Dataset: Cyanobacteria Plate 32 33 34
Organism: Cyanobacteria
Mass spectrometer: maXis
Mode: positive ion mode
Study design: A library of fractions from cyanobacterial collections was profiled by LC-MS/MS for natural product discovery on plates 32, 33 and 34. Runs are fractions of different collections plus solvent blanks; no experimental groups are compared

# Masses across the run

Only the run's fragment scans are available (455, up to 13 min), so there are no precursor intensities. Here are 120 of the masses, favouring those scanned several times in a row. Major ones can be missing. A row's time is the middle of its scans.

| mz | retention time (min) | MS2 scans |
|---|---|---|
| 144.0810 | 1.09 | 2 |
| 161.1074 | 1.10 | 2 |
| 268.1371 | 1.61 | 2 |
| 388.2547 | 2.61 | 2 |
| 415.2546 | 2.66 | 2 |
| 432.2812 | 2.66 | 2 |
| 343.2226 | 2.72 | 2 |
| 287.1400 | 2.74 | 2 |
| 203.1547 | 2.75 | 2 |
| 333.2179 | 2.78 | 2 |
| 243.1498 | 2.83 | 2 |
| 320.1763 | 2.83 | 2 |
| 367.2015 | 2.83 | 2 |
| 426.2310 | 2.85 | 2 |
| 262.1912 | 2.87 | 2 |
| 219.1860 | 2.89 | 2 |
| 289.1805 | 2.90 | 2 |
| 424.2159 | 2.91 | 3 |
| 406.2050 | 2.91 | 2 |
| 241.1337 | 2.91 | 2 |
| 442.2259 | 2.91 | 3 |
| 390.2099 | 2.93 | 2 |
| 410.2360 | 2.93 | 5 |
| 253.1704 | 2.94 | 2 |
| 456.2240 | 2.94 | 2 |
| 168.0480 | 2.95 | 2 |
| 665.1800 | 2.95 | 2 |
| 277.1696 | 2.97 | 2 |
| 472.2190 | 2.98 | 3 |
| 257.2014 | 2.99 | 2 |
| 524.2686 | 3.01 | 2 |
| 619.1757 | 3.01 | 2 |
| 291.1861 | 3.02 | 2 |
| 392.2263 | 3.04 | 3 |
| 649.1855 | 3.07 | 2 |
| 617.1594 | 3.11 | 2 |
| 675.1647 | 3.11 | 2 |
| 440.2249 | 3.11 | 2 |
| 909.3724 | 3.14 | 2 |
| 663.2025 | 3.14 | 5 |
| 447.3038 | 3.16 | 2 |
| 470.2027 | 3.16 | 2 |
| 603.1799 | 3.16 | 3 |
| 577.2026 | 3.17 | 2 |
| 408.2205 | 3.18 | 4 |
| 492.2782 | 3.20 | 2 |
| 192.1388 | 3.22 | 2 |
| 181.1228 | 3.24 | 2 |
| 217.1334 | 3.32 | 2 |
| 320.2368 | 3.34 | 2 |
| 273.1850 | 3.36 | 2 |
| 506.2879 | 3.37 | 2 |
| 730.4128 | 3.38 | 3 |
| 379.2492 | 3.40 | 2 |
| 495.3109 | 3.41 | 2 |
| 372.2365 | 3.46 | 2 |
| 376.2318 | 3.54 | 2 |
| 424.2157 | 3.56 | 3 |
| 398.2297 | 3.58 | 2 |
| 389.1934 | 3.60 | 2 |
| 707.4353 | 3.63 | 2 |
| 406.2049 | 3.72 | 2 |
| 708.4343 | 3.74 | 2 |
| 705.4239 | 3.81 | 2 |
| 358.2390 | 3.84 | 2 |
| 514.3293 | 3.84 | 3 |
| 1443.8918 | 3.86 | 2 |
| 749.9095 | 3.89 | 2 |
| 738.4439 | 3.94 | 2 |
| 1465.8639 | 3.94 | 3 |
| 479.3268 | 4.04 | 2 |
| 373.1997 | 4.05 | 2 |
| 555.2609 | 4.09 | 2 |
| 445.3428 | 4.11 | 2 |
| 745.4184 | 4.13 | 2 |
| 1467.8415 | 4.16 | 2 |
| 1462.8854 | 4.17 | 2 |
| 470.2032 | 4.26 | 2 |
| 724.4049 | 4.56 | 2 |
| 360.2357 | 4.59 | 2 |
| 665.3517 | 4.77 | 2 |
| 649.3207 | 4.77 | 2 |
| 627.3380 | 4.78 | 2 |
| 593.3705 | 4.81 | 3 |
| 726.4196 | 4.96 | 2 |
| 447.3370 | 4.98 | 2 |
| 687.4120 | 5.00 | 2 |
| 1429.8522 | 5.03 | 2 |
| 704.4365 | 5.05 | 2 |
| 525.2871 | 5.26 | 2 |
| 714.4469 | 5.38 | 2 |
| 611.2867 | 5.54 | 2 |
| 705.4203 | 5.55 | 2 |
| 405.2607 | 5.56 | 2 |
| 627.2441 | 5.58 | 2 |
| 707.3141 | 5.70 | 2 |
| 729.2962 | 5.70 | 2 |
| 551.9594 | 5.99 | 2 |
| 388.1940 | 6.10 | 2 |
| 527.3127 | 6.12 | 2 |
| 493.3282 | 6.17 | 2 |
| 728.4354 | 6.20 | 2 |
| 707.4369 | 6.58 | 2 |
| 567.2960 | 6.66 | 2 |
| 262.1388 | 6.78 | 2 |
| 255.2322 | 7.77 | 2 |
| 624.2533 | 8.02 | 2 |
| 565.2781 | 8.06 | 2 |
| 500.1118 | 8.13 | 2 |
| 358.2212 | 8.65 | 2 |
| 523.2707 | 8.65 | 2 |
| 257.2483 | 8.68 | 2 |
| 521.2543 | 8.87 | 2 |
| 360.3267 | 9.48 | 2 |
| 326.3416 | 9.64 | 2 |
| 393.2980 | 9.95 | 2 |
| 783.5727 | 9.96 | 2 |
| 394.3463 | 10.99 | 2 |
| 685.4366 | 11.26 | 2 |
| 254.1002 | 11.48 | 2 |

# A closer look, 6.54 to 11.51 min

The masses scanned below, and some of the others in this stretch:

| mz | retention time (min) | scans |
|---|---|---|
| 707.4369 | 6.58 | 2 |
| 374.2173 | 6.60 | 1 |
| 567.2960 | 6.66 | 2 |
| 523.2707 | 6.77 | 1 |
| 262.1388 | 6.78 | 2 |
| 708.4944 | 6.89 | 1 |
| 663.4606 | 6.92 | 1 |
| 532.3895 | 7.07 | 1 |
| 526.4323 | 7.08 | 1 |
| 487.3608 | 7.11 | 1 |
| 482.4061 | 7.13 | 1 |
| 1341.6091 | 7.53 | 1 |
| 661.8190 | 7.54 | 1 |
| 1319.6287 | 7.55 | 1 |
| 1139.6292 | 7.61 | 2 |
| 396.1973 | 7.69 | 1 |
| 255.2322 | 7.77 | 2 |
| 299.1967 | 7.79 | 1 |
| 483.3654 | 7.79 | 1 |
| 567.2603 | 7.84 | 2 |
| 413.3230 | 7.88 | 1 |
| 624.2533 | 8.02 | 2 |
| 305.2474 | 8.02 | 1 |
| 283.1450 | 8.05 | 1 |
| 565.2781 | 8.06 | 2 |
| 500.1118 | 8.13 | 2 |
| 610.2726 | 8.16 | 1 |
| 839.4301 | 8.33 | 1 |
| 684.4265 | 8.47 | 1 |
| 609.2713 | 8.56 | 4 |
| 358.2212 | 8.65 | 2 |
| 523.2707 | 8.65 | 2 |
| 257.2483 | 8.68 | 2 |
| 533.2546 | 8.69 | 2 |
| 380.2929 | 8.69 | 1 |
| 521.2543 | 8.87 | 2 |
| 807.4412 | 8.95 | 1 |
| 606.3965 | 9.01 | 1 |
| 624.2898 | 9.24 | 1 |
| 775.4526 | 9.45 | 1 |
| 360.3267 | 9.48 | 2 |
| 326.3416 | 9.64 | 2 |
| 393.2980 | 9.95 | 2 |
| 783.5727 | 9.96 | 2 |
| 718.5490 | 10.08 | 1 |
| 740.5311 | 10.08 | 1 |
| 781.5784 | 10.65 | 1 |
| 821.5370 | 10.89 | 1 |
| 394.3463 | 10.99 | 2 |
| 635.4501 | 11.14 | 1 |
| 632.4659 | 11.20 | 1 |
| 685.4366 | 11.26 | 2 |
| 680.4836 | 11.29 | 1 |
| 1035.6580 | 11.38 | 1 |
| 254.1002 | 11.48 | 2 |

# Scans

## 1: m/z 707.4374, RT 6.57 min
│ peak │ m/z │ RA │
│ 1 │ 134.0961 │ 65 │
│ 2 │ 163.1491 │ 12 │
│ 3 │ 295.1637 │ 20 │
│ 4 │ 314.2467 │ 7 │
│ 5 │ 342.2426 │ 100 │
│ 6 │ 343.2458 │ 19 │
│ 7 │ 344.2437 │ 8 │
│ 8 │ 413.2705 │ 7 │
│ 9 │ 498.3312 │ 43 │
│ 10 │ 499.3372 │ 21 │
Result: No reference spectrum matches. Formula: undetermined. Small ions: 163.1491 C12H19+, 134.0961 C9H12N+.

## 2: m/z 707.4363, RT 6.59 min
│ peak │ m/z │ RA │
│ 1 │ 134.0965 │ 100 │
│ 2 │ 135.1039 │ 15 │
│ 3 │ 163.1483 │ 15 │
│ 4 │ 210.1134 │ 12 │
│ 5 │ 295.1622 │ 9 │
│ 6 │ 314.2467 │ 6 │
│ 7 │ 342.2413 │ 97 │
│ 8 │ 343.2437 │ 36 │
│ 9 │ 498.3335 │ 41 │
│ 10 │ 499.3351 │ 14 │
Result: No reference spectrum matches. Formula: undetermined. Small ions: 163.1483 C12H19+, 134.0965 C9H12N+.

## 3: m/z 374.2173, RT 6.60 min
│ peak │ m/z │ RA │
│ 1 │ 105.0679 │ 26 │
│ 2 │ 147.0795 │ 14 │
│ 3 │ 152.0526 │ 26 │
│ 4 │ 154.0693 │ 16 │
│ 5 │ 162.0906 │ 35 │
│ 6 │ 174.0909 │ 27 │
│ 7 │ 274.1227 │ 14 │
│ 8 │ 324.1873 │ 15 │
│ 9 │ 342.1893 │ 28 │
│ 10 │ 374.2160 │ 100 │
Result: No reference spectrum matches. Formula: undetermined. Neutral losses: CH4O to 342.1893.

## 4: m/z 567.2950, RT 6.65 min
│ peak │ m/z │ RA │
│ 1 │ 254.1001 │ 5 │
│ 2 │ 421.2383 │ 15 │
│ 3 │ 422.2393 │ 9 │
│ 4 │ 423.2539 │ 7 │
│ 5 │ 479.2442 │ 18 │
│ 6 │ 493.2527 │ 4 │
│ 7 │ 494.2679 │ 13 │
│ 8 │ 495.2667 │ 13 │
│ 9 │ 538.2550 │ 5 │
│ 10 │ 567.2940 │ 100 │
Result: Likely formula C34H38N4O4 ([M+H]+, ion C34H39N4O4+). Class: Tetrapyrroles and derivatives. This scan alone may not settle the call.
Assigned peaks:
254.1001 = C10H14N4O4+•
421.2383 = C28H29N4+
479.2442 = C30H31N4O2+ (loss of C4H8O2)
494.2679 = C33H36NO3+ (loss of CH3N3O)
495.2667 = C32H35N2O3+ (loss of C2H4N2O)
538.2550 = C32H34N4O4+•
567.2940 = C34H39N4O4+ precursor

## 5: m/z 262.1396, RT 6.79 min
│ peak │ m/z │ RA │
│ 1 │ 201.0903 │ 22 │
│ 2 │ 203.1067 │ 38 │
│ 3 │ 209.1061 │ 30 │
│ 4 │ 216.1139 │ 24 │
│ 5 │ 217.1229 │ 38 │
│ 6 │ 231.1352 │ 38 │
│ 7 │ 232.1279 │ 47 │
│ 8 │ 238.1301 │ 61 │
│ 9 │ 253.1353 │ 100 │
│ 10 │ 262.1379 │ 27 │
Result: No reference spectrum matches. Formula: undetermined. Neutral losses: CH2O to 232.1279.

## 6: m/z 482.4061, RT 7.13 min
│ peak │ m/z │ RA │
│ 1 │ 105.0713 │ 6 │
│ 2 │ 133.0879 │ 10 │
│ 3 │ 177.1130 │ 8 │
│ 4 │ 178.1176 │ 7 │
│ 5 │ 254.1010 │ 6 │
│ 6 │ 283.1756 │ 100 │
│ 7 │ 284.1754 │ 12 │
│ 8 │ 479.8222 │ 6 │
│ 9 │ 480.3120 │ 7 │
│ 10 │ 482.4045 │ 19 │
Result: Likely formula C25H52O7 ([M+NH4]+, ion C25H56NO7+). Class: Organooxygen compounds.
Assigned peaks:
283.1756 = C12H27O7+
482.4045 = C25H56NO7+ precursor

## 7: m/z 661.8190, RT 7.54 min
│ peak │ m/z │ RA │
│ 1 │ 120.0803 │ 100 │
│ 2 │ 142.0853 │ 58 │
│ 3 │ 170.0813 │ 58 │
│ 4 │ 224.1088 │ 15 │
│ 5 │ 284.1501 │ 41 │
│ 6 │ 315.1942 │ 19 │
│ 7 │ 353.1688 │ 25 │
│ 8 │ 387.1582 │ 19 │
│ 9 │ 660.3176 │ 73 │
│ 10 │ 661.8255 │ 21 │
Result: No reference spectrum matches. Formula: undetermined. Small ions: 120.0803 C8H10N+. Often a marker: 120.0803 (phenylalanine immonium); isomers are possible.

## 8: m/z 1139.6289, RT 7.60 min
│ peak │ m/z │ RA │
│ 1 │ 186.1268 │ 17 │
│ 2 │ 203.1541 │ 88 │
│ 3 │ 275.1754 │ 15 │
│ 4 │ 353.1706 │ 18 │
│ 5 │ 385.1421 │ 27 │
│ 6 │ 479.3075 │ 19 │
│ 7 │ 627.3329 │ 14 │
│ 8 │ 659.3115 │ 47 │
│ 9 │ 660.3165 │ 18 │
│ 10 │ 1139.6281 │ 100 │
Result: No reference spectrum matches. Formula: undetermined.

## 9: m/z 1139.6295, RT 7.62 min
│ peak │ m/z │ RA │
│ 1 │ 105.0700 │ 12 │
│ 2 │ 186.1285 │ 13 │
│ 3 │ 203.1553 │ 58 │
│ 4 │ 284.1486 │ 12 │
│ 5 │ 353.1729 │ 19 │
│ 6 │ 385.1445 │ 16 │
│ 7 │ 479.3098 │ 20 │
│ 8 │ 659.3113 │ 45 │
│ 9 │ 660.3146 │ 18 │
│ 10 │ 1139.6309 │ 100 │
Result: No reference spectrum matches. Formula: undetermined. Small ions: 105.0700 C8H9+.

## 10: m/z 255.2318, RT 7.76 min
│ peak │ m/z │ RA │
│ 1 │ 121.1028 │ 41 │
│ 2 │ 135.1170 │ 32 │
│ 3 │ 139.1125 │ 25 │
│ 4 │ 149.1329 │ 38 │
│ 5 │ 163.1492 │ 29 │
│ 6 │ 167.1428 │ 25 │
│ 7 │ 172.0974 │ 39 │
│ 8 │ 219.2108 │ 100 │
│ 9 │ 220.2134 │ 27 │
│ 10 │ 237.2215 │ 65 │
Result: A weak lead: FA 16:1, C16H30O2, [M+H]+.
Assigned peaks:
135.1170 = C10H15+
139.1125 = C9H15O+
167.1428 = C11H19O+ (loss of C5H12O)
219.2108 = C16H27+ (loss of 2 H2O)
237.2215 = C16H29O+ (loss of H2O)

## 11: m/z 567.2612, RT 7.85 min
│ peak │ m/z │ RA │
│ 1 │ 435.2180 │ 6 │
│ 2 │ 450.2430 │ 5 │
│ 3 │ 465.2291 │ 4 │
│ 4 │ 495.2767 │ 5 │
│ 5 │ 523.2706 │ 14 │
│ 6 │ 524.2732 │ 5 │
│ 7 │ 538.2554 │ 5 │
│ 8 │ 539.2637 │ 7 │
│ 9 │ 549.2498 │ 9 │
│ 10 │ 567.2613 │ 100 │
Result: Likely formula C33H34N4O5 ([M+H]+, ion C33H35N4O5+). Class: Tetrapyrroles and derivatives.
Assigned peaks:
435.2180 = C28H27N4O+
450.2430 = C31H32NO2+
465.2291 = C29H29N4O2+
495.2767 = C31H35N4O2+ (loss of C2O3)
523.2706 = C32H35N4O3+ (loss of CO2)
538.2554 = C32H34N4O4+•
539.2637 = C32H35N4O4+ (loss of CO)
549.2498 = C33H33N4O4+ (loss of H2O)
567.2613 = C33H35N4O5+ precursor

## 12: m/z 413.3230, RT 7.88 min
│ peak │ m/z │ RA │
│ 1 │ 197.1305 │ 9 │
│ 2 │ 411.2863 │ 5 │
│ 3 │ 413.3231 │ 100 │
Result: Likely formula C22H46O5 ([M+Na]+, ion C22H46NaO5+). Class: Organooxygen compounds. Another ion of the same compound would help confirm this.

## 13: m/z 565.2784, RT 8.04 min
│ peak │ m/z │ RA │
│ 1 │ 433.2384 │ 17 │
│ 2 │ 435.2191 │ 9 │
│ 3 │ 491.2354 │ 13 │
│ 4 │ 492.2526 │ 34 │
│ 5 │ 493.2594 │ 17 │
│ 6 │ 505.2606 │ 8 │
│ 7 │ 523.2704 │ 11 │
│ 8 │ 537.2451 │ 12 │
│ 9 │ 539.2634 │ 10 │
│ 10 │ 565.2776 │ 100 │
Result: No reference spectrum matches. Formula: undetermined. Neutral losses: C2H4 to 537.2451.

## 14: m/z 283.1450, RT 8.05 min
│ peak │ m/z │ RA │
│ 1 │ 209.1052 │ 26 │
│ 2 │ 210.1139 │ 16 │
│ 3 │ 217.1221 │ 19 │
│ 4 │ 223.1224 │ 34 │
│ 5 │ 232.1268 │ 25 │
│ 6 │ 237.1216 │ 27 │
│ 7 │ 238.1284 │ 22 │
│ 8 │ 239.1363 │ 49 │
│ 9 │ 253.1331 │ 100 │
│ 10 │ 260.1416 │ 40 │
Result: Best ion formula, uncertain: C17H19N2O2+. Some main peaks are unassigned, so the spectrum may be mixed.

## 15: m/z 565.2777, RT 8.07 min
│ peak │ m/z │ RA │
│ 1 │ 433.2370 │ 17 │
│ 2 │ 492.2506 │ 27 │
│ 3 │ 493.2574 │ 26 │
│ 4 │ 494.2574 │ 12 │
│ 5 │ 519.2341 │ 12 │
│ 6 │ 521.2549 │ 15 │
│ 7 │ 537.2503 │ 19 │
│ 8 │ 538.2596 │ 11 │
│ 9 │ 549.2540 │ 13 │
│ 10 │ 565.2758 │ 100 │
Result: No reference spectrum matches. Formula: undetermined. Neutral losses: C2H6O to 519.2341, C5H8O4 to 433.2370.

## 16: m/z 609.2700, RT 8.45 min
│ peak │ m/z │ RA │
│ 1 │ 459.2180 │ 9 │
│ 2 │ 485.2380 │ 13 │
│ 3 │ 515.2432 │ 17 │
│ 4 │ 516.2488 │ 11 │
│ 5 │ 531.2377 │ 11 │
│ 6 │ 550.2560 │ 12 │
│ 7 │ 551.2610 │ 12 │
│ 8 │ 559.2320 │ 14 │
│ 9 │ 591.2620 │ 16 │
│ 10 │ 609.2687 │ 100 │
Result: Best ion formula, uncertain: C35H37N4O6+. Class: Tetrapyrroles and derivatives.
Assigned peaks:
516.2488 = C30H34N3O5+ (loss of C5H3NO)
531.2377 = C33H31N4O3+ (loss of C2H6O3)
559.2320 = C34H31N4O4+
591.2620 = C35H35N4O5+ (loss of H2O)
609.2687 = C35H37N4O6+ precursor

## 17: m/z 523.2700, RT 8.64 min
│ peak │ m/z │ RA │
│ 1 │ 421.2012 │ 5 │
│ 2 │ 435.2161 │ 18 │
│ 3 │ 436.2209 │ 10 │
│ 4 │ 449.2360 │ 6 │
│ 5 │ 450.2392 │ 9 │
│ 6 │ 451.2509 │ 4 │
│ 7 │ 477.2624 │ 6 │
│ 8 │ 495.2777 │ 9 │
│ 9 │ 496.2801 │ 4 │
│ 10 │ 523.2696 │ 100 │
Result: Likely formula C32H34N4O3 ([M+H]+, ion C32H35N4O3+). Class: Tetrapyrroles and derivatives.
Assigned peaks:
421.2012 = C27H25N4O+
435.2161 = C28H27N4O+ (loss of C4H8O2)
449.2360 = C29H29N4O+ (loss of C3H6O2)
450.2392 = C29H30N4O+•
451.2509 = C29H31N4O+ (loss of C3H4O2)
477.2624 = C31H33N4O+ (loss of CH2O2)
495.2777 = C31H35N4O2+ (loss of CO)
523.2696 = C32H35N4O3+ precursor

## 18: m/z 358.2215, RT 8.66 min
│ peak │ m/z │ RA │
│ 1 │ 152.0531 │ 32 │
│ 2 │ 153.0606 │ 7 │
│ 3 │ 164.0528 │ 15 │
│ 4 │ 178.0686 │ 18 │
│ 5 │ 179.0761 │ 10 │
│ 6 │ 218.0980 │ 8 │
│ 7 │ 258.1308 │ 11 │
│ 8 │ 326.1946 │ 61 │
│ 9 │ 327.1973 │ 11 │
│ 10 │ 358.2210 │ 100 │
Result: Likely formula C22H31NOS ([M+H]+, ion C22H32NOS+).
Assigned peaks:
152.0531 = C8H10NS+
153.0606 = C8H11NS+•
164.0528 = C9H10NS+
178.0686 = C10H12NS+
179.0761 = C10H13NS+•
258.1308 = C16H20NS+
326.1946 = C21H28NS+ (loss of CH4O)
358.2210 = C22H32NOS+ precursor
Chance of each structure for C22H31NOS [M+H]+:
C=CCC(CCC=CC=CCCC=Cc1csc(C2CC2C)n1)OC (in silico), p=0.11
C=CCC(O)CCC(C)=CC=CCCC=Cc1csc(C2CC2C)n1, p=0.10
not listed, p=0.79

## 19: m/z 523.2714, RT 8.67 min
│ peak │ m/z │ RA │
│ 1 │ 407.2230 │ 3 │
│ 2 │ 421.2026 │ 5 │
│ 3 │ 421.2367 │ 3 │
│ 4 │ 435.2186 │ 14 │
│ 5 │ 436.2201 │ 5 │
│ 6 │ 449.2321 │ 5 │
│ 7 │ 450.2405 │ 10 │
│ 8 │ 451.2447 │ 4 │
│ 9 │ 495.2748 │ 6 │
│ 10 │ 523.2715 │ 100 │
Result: Likely formula C32H34N4O3 ([M+H]+, ion C32H35N4O3+). Class: Tetrapyrroles and derivatives.
Assigned peaks:
407.2230 = C27H27N4+
421.2026 = C27H25N4O+
421.2367 = C28H29N4+
435.2186 = C28H27N4O+ (loss of C4H8O2)
449.2321 = C29H29N4O+ (loss of C3H6O2)
450.2405 = C31H32NO2+ (loss of CH3N3O)
495.2748 = C31H35N4O2+ (loss of CO)
523.2715 = C32H35N4O3+ precursor

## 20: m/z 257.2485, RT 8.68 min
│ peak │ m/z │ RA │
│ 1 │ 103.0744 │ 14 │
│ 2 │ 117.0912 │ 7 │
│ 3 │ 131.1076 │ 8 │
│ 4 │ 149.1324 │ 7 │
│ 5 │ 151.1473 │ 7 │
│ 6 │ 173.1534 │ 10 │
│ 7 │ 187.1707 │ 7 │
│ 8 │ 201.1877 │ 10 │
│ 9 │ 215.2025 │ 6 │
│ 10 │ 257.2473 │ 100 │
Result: Likely formula C16H32O2 ([M+H]+, ion C16H33O2+).

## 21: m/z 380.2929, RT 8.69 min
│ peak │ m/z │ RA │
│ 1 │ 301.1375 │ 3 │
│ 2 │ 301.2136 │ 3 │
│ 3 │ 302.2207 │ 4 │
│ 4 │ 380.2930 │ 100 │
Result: Composition C24H39NNaO+; not identified further. Another ion of the same compound would help confirm this.

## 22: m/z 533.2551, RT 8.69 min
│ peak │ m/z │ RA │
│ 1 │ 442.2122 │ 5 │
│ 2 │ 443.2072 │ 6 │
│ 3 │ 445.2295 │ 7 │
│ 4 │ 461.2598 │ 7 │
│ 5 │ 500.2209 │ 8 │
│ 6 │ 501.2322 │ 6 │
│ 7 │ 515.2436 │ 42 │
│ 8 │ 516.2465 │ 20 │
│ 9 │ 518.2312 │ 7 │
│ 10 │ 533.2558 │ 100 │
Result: Likely formula C33H32N4O3 ([M+H]+, ion C33H33N4O3+). Class: Tetrapyrroles and derivatives. This scan alone may not settle the call.
Assigned peaks:
442.2122 = C27H28N3O3+ (loss of C6H5N)
443.2072 = C26H27N4O3+ (loss of C7H6)
445.2295 = C31H29N2O+ (loss of C2H4N2O2)
461.2598 = C32H33N2O+ (loss of CN2O2)
500.2209 = C32H28N4O2+•
515.2436 = C33H31N4O2+ (loss of H2O)
518.2312 = C32H30N4O3+•
533.2558 = C33H33N4O3+ precursor

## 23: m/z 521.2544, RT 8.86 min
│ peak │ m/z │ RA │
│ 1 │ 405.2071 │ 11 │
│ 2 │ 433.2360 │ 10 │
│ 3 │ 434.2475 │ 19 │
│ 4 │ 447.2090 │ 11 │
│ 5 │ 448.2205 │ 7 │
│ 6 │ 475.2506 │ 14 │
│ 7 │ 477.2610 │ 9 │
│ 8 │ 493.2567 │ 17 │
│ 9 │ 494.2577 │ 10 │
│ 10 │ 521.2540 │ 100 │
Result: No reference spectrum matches. Formula: undetermined. Neutral losses: CO to 493.2567, CH2O2 to 475.2506.

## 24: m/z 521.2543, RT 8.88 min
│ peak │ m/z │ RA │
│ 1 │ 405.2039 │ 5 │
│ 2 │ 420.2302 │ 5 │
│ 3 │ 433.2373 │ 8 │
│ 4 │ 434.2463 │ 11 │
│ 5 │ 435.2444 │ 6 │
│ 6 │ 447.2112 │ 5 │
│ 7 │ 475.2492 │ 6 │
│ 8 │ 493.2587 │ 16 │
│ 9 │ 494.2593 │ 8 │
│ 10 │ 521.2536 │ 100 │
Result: Best ion formula, uncertain: C32H33N4O3+.
Assigned peaks:
405.2039 = C24H27N3O3+•
433.2373 = C29H29N4+ (loss of C3H4O3)
435.2444 = C30H31N2O+ (loss of C2H2N2O2)
475.2492 = C31H31N4O+ (loss of CH2O2)
493.2587 = C31H33N4O2+ (loss of CO)
521.2536 = C32H33N4O3+ precursor

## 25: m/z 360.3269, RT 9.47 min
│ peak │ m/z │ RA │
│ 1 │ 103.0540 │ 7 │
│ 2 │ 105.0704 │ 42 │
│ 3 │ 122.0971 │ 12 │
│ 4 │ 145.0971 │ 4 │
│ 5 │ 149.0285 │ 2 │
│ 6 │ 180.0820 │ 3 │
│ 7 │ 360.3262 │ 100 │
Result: [M+H]+ of C24H41NO; probably C16 0 N-Acyl 2-phenylethylamine, CCCCCCCCCCCCCCCC(=O)NCCc1ccccc1 or a near isomer. Class: Fatty Acyls.
Assigned peaks:
103.0540 = C8H7+
105.0704 = C8H9+
122.0971 = C8H12N+
360.3262 = C24H42NO+ precursor

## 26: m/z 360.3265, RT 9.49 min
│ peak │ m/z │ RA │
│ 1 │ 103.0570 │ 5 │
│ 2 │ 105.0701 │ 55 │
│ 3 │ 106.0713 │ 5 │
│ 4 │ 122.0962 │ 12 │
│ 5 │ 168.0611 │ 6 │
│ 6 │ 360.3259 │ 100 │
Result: [M+H]+ of C24H41NO; probably C16 0 N-Acyl 2-phenylethylamine, CCCCCCCCCCCCCCCC(=O)NCCc1ccccc1 or a near isomer. Class: Fatty Acyls.
Assigned peaks:
105.0701 = C8H9+
122.0962 = C8H12N+
360.3259 = C24H42NO+ precursor

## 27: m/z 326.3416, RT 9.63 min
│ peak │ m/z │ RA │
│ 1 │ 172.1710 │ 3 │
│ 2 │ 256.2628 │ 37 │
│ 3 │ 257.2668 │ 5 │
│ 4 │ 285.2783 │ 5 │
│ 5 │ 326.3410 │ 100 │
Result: Composition C21H44NO+; not identified further. This scan alone may not settle the call.
Assigned peaks:
256.2628 = C16H34NO+ (loss of C5H10)
326.3410 = C21H44NO+ precursor
Chance of each structure for C21H43NO [M+H]+:
N-(3-methylbutyl)hexadecanamide, CCCCCCCCCCCCCCCC(=O)NCCC(C)C, p=0.17
amylamine-C16:0, CCCCCCCCCCCCCCCC(=O)NCCCCC, p=0.06
N-pentan-3-ylhexadecanamide, CCCCCCCCCCCCCCCC(=O)NC(CC)CC, p=0.05
not listed, p=0.72

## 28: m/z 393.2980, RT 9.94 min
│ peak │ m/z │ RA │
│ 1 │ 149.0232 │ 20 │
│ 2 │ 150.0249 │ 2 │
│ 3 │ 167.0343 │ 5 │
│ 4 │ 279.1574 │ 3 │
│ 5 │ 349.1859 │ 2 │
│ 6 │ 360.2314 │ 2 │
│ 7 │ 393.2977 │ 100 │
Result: Likely formula C22H42O4 ([M+Na]+, ion C22H42NaO4+).

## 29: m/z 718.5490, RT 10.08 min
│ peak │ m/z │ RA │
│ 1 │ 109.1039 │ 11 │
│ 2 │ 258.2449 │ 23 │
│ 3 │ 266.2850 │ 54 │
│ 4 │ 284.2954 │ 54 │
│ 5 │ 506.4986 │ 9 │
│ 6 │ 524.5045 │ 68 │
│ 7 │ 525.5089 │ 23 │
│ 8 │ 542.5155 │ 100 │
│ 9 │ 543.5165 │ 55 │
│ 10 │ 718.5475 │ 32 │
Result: [M+H]+ of C39H75NO10; probably CCCCCCCCCCCCCCCC(O)C(COC1OC(C(=O)O)C(O)C(O)C1O)NC(=O)C(O)CCCCCCCCCCCCC or a near isomer. Class: Sphingolipids.
Assigned peaks:
266.2850 = C18H36N+
284.2954 = C18H38NO+
524.5045 = C33H66NO3+
542.5155 = C33H68NO4+
543.5165 = C37H67O2+
718.5475 = C39H76NO10+ precursor

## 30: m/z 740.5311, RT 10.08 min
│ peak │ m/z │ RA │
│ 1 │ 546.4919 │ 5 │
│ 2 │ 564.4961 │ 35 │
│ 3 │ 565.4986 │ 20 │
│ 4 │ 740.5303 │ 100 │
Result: Elutes with scan 29, and the two masses fit one molecule, C39H75NO10, as [M+H]+ there and [M+Na]+ here. [M+Na]+ of C39H75NO10; a weak lead is CCCCCCCCCCCCCCCC(O)C(COC1OC(C(=O)O)C(O)C(O)C1O)NC(=O)C(O)CCCCCCCCCCCCC or something close to it. Class: Sphingolipids. Another ion of the same compound would help confirm this.
Assigned peaks:
564.4961 = C33H67NNaO4+
740.5303 = C39H75NNaO10+ precursor

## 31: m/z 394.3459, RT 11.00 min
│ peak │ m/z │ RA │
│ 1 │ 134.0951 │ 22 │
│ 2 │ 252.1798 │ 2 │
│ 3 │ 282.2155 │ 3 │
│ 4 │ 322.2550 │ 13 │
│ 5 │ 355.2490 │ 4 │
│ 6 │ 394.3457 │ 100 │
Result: Composition C28H44N+; not identified further. This scan alone may not settle the call.

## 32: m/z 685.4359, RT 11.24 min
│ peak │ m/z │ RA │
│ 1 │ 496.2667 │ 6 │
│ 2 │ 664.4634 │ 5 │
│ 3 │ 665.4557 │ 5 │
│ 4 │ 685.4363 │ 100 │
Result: Best ion formula, uncertain: C42H63NaO4P+. Another ion of the same compound would help confirm this.

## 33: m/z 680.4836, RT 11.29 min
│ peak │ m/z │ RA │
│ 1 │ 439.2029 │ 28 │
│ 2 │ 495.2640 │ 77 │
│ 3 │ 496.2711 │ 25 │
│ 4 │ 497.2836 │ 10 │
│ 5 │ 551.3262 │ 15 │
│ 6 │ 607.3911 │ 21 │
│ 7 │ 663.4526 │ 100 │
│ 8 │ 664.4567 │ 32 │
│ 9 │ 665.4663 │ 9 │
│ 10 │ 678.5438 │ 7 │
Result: Likely Tris(2,4-di-tert-butylphenyl)phosphate, CC(C)(C)c1ccc(OP(=O)(Oc2ccc(C(C)(C)C)cc2C(C)(C)C)Oc2ccc(C(C)(C)C)cc2C(C)(C)C)c(C(C)(C)C)c1 (C42H63O4P, [M+NH4]+). Class: Organic phosphoric acids and derivatives.
Assigned peaks:
439.2029 = C26H32O4P+
495.2640 = C30H40O4P+
496.2711 = C30H41O4P+•
497.2836 = C30H42O4P+
551.3262 = C34H48O4P+
607.3911 = C38H56O4P+ (loss of C4H11N)
663.4526 = C42H64O4P+ (loss of NH3)
Chance of each structure for C42H63O4P [M+NH4]+:
Tris(2,4-di-tert-butylphenyl)phosphate, CC(C)(C)c1ccc(OP(=O)(Oc2ccc(C(C)(C)C)cc2C(C)(C)C)Oc2ccc(C(C)(C)C)cc2C(C)(C)C)c(C(C)(C)C)c1, p=0.78
not listed, p=0.22

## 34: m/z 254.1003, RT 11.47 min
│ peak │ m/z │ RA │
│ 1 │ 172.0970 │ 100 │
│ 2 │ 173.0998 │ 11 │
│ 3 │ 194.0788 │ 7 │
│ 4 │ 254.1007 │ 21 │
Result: Likely formula C10H17NO5 ([M+Na]+, ion C10H17NNaO5+). Class: Carboxylic acids and derivatives.
Assigned peaks:
172.0970 = C8H14NO3+ (loss of C2H3NaO2)
194.0788 = C8H13NNaO3+ (loss of C2H4O2)
254.1007 = C10H17NNaO5+ precursor
Chance of each structure for C10H17NO5 [M+Na]+:
2-[acetyl(2-acetyloxyethyl)amino]ethyl acetate, CC(=O)OCCN(CCOC(C)=O)C(C)=O, p=0.42
(2-acetamido-3-acetyloxybutyl) acetate, CC(=O)NC(COC(C)=O)C(C)OC(C)=O, p=0.04
CC(=O)OCC(COC(C)=O)N(C)C(C)=O (in silico), p=0.03
not listed, p=0.51

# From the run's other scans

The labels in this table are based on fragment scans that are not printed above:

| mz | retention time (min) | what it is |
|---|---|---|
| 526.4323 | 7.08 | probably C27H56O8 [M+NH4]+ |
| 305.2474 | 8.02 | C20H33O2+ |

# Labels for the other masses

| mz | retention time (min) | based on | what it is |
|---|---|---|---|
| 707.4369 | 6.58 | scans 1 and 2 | not assigned |
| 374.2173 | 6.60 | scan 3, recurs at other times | not assigned (perhaps background, or a peak's tail) |
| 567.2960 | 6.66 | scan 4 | probably C34H38N4O4 [M+H]+ |
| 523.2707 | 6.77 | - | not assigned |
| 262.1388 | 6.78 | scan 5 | not assigned |
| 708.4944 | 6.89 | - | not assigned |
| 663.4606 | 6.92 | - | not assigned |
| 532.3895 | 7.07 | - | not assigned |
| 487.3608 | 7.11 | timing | probably [M+Na]+ of the molecule that gives 482.4061 (C25H52O7) |
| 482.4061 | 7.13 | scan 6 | probably C25H52O7 [M+NH4]+ |
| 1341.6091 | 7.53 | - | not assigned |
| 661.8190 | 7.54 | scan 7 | not assigned |
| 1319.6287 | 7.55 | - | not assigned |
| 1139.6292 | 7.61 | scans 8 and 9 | not assigned |
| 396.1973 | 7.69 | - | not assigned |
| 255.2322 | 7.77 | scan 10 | tentatively FA 16:1, C16H30O2 [M+H]+ |
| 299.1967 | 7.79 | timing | probably [M+2Na-H]+ of the molecule that gives 255.2322 (tentatively FA 16:1) |
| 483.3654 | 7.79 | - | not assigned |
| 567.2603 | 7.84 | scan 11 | probably C33H34N4O5 [M+H]+ |
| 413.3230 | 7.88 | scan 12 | probably C22H46O5 [M+Na]+ |
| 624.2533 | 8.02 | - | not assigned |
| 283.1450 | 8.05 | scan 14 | tentatively C17H19N2O2+ (the spectrum may be mixed) |
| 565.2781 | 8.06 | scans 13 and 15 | not assigned |
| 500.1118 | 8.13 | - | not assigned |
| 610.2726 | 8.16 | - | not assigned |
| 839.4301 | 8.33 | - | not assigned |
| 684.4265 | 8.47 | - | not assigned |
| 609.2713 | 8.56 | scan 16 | tentatively C35H37N4O6+ |
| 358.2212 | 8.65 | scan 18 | probably C22H31NOS [M+H]+ |
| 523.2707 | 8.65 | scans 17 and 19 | probably C32H34N4O3 [M+H]+ |
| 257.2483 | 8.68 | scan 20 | probably C16H32O2 [M+H]+ |
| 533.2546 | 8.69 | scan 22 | probably C33H32N4O3 [M+H]+ |
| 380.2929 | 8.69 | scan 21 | probably C24H39NNaO+ |
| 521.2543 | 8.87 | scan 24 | tentatively C32H33N4O3+ |
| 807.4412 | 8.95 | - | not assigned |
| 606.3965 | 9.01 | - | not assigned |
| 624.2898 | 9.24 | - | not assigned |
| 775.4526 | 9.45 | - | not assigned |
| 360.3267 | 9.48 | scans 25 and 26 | likely C16 0 N-Acyl 2-phenylethylamine or an isomer, C24H41NO [M+H]+ |
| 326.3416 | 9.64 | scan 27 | probably C21H44NO+ |
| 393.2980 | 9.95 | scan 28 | probably C22H42O4 [M+Na]+ |
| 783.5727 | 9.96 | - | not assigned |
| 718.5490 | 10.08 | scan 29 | likely CCCCCCCCCCCCCCCC(O)C(COC1OC(C(=O)O)C(O)C(O)C1O)NC(=O)C(O)CCCCCCCCCCCCC or an isomer, C39H75NO10 [M+H]+ |
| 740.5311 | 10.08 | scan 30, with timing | probably [M+Na]+ of the molecule that gives 718.5490 (C39H75NO10) |
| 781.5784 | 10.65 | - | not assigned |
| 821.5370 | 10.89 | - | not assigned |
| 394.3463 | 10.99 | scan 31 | probably C28H44N+ |
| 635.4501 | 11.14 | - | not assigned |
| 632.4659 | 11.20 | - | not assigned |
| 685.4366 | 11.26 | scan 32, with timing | probably [M+Na]+ of the molecule that gives 680.4836 (likely Tris(2,4-di-tert-butylphenyl)phosphate), usually a lab contaminant |
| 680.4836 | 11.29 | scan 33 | likely Tris(2,4-di-tert-butylphenyl)phosphate, C42H63O4P [M+NH4]+, usually a lab contaminant |
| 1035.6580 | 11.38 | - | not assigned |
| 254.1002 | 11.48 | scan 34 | probably C10H17NO5 [M+Na]+ |

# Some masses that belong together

- At 7.13 min, 2 masses probably come from one molecule, C25H52O7: 482.4061 [M+NH4]+ and 487.3608 [M+Na]+.
- At 7.77 min, 2 masses probably come from one molecule, tentatively FA 16:1 (C16H30O2): 255.2322 [M+H]+ and 299.1967 [M+2Na-H]+.
- At 10.08 min, 2 masses probably come from one molecule, likely CCCCCCCCCCCCCCCC(O)C(COC1OC(C(=O)O)C(O)C(O)C1O)NC(=O)C(O)CCCCCCCCCCCCC or an isomer (C39H75NO10): 718.5490 [M+H]+ and 740.5311 [M+Na]+.
- At 11.29 min, 2 masses probably come from one molecule, likely Tris(2,4-di-tert-butylphenyl)phosphate (C42H63O4P), usually a lab contaminant: 680.4836 [M+NH4]+ and 685.4366 [M+Na]+.